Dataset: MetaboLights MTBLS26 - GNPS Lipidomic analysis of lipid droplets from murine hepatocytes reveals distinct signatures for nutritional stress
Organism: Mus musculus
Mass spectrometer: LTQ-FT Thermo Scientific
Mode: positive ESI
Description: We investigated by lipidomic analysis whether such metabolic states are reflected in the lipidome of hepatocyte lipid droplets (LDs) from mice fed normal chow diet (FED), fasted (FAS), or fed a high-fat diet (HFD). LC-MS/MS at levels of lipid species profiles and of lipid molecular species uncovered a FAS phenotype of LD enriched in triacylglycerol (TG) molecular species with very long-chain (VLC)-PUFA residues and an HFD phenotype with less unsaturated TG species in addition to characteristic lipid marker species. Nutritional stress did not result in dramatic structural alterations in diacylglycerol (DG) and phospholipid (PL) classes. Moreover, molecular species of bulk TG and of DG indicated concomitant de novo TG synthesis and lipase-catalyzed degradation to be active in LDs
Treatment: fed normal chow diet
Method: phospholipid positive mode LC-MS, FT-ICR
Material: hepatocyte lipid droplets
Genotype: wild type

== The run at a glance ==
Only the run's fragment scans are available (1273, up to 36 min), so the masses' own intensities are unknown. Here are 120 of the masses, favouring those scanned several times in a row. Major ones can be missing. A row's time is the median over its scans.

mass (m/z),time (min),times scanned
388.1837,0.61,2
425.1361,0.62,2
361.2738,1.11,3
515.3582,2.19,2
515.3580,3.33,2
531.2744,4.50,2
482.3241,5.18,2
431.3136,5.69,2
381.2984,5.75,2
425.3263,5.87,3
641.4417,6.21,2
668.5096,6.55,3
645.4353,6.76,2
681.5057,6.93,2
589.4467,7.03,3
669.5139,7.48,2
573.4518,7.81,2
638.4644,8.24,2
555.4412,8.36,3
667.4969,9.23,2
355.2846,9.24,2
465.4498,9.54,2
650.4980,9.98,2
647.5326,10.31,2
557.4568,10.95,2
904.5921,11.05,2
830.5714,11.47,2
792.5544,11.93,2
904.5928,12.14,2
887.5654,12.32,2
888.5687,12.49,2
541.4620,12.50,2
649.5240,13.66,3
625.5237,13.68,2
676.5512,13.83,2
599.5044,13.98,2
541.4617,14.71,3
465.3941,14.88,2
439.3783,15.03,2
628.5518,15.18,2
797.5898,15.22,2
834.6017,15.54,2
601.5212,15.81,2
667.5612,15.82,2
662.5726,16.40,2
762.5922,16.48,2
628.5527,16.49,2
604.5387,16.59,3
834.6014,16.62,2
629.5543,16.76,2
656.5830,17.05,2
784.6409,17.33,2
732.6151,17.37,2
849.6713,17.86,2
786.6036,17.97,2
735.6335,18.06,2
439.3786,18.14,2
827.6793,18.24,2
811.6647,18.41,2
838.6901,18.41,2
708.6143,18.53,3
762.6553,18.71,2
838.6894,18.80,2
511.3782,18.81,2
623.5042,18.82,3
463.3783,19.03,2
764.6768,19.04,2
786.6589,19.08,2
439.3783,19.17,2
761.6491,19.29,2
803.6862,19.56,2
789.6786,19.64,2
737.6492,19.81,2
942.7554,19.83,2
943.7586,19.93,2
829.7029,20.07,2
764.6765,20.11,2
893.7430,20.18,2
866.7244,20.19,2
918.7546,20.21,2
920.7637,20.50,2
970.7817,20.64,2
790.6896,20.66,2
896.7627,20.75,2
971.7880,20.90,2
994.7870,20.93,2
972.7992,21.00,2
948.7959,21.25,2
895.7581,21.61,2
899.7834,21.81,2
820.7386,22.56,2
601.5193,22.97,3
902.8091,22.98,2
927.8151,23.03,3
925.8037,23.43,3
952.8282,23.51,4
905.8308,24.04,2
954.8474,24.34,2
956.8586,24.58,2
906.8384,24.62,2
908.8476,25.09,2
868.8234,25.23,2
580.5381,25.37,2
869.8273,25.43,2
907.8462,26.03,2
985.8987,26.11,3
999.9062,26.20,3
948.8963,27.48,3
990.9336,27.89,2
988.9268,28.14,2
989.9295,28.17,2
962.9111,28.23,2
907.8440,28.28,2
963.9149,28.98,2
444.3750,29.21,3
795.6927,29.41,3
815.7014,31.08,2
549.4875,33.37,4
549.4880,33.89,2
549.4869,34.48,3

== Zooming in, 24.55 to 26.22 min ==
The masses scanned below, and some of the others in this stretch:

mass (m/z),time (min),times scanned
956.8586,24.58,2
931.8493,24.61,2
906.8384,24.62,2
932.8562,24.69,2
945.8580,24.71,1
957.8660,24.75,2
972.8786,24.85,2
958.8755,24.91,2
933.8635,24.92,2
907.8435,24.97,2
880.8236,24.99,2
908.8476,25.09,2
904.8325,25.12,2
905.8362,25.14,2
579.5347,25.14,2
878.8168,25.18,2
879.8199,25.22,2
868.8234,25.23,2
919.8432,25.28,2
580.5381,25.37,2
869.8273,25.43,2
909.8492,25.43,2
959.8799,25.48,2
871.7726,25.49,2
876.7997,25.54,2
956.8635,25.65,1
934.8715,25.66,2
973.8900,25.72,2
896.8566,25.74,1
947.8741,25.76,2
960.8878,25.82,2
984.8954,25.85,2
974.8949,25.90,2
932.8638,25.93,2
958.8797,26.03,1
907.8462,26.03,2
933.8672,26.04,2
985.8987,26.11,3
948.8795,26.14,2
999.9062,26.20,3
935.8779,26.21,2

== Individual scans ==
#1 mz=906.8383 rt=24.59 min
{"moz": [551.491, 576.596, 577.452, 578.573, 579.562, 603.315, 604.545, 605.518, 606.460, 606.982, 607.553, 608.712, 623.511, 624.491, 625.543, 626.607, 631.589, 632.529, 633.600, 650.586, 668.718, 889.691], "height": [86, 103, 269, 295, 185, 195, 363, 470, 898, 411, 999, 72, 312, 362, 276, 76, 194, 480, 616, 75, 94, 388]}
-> Tentative composition C57H110NO6+. What was isolated is the M+2 isotope of that ion. Estimated probability 0.59.

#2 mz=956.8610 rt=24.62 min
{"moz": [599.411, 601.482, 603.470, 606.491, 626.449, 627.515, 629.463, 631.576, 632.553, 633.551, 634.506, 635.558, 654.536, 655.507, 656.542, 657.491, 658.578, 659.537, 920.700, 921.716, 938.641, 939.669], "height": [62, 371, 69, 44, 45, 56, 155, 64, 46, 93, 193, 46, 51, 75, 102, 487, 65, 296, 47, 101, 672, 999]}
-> Tentative composition C61H114NO6+. Much of the strong signal is not assigned to this ion.

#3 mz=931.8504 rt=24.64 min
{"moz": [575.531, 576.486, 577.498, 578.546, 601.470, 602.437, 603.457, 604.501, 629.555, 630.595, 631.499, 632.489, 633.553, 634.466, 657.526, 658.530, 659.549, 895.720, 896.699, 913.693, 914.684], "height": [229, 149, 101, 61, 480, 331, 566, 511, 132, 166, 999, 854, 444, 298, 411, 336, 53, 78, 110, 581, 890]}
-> Tentative composition C59H112NO6+. What was isolated is the M+1 isotope of that ion.

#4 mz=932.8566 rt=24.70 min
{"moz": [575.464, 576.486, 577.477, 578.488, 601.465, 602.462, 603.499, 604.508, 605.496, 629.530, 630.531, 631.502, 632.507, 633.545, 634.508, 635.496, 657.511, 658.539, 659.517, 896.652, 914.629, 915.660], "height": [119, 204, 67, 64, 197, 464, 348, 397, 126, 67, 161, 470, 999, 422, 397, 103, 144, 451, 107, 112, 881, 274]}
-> Tentative composition C59H114NO6+. A better scan would help confirm this. Much of the strong signal is not assigned to this ion.

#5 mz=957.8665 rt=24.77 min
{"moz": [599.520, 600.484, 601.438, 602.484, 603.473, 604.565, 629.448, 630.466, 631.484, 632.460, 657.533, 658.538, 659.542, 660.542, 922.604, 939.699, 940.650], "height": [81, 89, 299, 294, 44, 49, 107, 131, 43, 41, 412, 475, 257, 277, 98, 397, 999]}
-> Tentative composition C61H114NO6+. What was isolated is the M+1 isotope of that ion.

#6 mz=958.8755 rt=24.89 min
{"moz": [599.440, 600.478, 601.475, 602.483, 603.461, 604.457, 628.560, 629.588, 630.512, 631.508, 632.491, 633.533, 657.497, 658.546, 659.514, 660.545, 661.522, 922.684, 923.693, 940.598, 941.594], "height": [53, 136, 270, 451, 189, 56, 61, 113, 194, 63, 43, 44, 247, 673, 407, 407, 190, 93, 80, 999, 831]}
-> Tentative composition C61H114NO6+. What was isolated is the M+2 isotope of that ion.

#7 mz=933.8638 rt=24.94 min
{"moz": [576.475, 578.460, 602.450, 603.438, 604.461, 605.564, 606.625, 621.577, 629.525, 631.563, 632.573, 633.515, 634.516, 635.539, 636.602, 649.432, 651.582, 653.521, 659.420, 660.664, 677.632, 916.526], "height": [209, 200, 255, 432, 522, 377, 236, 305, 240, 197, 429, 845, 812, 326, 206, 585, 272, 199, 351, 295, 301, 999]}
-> Tentative composition C59H114NO6+. What was isolated is the M+1 isotope of that ion.

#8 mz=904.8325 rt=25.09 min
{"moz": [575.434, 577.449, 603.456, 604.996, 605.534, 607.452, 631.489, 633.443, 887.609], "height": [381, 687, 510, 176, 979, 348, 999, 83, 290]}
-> Tentative composition C57H110NO6+. Much of the strong signal is not assigned to this ion.

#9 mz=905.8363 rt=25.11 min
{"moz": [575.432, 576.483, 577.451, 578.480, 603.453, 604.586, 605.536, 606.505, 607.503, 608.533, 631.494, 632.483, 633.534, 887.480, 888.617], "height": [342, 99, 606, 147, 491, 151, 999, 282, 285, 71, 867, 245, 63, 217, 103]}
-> Tentative composition C57H110NO6+. What was isolated is the M+1 isotope of that ion.

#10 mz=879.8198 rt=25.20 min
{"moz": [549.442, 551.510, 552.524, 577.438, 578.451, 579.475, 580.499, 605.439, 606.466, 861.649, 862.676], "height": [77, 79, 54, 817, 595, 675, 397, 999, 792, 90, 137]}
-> Tentative composition C55H108NO6+. What was isolated is the M+1 isotope of that ion.

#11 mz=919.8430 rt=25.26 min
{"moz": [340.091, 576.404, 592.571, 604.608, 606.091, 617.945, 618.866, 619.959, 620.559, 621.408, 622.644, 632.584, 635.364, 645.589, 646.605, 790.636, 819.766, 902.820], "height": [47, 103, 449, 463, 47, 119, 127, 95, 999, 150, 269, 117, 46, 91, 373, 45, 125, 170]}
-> Tentative composition C57H111N2O6+. Another ion of the same compound would help confirm this. Estimated probability 0.51.
Fragment ions:
902.820 C57H108NO6+
645.589 C41H77N2O3+
632.584 C37H78NO6+
620.559 C39H74NO4+
604.608 C40H78NO2+
592.571 C38H74NO3+

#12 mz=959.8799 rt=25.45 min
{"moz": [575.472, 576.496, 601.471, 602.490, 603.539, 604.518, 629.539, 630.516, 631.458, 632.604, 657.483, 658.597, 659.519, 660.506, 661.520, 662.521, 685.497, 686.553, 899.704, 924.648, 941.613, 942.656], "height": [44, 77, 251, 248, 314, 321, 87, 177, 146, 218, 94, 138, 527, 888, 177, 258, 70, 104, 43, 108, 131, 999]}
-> Tentative composition C61H116NO6+. What was isolated is the M+1 isotope of that ion.

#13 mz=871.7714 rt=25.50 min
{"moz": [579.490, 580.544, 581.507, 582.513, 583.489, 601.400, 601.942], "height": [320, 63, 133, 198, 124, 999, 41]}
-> Tentative composition C56H103O6+. Another ion of the same compound would help confirm this. Much of the strong signal is not assigned to this ion.

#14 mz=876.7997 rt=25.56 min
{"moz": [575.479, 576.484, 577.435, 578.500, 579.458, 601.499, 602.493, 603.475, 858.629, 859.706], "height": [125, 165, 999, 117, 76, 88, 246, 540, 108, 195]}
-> Tentative composition C55H106NO6+. A better scan would help confirm this. Much of the strong signal is not assigned to this ion.

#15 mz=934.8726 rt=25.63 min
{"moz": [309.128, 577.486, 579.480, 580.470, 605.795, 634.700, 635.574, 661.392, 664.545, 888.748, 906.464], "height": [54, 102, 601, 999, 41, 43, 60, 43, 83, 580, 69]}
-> Tentative composition C59H116NO6+. A better scan would help confirm this. Much of the strong signal is not assigned to this ion.

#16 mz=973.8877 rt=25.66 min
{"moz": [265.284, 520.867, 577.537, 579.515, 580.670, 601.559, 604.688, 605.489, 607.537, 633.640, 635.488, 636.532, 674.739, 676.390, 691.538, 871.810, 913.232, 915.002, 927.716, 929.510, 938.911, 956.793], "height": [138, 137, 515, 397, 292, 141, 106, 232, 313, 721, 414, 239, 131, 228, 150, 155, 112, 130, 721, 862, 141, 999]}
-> Tentative composition C61H117N2O6+. Another ion of the same compound would help confirm this. Much of the strong signal is not assigned to this ion.

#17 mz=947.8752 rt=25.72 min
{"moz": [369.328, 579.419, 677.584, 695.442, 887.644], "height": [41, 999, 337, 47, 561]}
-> Tentative composition C59H115N2O6+. Another ion of the same compound would help confirm this. Much of the strong signal is not assigned to this ion.

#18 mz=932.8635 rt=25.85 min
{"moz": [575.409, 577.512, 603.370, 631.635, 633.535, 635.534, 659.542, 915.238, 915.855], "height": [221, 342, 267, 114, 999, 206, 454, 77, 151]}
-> Tentative composition C59H114NO6+. Estimated probability 0.79.
Fragment ions:
631.635 C43H83O2+

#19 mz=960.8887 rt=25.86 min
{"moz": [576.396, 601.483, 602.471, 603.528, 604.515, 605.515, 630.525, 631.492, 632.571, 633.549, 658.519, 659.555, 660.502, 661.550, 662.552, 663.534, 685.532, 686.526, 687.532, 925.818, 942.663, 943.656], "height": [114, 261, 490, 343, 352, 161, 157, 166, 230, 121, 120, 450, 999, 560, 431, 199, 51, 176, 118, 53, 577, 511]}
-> Tentative composition C61H118NO6+. Much of the strong signal is not assigned to this ion.

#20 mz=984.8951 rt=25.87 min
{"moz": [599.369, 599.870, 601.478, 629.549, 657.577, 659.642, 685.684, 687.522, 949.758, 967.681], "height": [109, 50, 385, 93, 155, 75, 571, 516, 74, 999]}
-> Tentative composition C63H118NO6+. Much of the strong signal is not assigned to this ion.

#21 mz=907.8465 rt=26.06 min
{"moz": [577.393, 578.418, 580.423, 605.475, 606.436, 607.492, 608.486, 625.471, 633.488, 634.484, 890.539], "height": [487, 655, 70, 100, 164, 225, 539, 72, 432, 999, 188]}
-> Tentative composition C57H112NO6+. What was isolated is the M+1 isotope of that ion.

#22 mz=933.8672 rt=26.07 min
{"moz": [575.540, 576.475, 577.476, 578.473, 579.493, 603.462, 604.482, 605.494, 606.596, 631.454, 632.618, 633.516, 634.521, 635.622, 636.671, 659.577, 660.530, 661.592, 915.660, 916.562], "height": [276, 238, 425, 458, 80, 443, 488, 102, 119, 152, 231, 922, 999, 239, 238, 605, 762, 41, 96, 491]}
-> Tentative composition C59H114NO6+. What was isolated is the M+1 isotope of that ion.

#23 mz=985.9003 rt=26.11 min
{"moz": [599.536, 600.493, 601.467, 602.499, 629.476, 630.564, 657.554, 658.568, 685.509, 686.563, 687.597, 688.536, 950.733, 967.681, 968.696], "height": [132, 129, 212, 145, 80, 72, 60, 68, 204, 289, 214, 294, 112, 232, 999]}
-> Tentative composition C63H118NO6+. What was isolated is the M+1 isotope of that ion.

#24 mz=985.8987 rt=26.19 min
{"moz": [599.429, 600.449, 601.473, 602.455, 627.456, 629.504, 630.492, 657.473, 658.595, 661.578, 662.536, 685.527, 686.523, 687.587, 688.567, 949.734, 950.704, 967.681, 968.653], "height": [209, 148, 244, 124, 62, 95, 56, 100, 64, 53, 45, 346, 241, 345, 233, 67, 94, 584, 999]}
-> Tentative composition C63H118NO6+. What was isolated is the M+1 isotope of that ion.

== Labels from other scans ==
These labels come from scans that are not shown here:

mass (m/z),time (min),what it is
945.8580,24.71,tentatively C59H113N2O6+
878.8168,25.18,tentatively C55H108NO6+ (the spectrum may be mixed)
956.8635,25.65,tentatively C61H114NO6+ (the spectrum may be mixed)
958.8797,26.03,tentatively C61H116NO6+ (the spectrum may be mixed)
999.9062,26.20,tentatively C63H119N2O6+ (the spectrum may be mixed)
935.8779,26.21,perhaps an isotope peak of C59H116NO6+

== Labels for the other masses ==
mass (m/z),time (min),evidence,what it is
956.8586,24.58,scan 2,tentatively C61H114NO6+ (the spectrum may be mixed)
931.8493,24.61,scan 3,perhaps an isotope peak of C59H112NO6+
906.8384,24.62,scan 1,perhaps an isotope peak of C57H110NO6+
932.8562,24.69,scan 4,tentatively C59H114NO6+ (the spectrum may be mixed)
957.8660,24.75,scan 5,perhaps an isotope peak of C61H114NO6+
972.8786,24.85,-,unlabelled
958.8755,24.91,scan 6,perhaps an isotope peak of C61H114NO6+
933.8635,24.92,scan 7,perhaps an isotope peak of C59H114NO6+
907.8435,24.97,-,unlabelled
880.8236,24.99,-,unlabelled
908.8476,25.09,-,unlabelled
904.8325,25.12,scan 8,tentatively C57H110NO6+ (the spectrum may be mixed)
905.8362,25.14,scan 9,perhaps an isotope peak of C57H110NO6+
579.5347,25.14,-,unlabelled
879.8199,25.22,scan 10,perhaps an isotope peak of C55H108NO6+
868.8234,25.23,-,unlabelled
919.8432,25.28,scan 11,tentatively C57H111N2O6+
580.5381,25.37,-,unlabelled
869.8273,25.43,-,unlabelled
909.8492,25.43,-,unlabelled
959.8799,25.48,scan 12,perhaps an isotope peak of C61H116NO6+
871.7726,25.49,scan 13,tentatively C56H103O6+ (the spectrum may be mixed)
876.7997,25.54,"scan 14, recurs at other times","tentatively C55H106NO6+ (the spectrum may be mixed) (perhaps background, or a peak's tail)"
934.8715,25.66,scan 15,tentatively C59H116NO6+ (the spectrum may be mixed)
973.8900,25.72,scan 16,tentatively C61H117N2O6+ (the spectrum may be mixed)
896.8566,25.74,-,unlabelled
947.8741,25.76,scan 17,tentatively C59H115N2O6+ (the spectrum may be mixed)
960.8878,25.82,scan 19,tentatively C61H118NO6+ (the spectrum may be mixed)
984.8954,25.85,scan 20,tentatively C63H118NO6+ (the spectrum may be mixed)
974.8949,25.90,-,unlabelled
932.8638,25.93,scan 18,tentatively C59H114NO6+
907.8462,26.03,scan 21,perhaps an isotope peak of C57H112NO6+
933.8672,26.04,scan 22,perhaps an isotope peak of C59H114NO6+
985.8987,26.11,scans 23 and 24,perhaps an isotope peak of C63H118NO6+
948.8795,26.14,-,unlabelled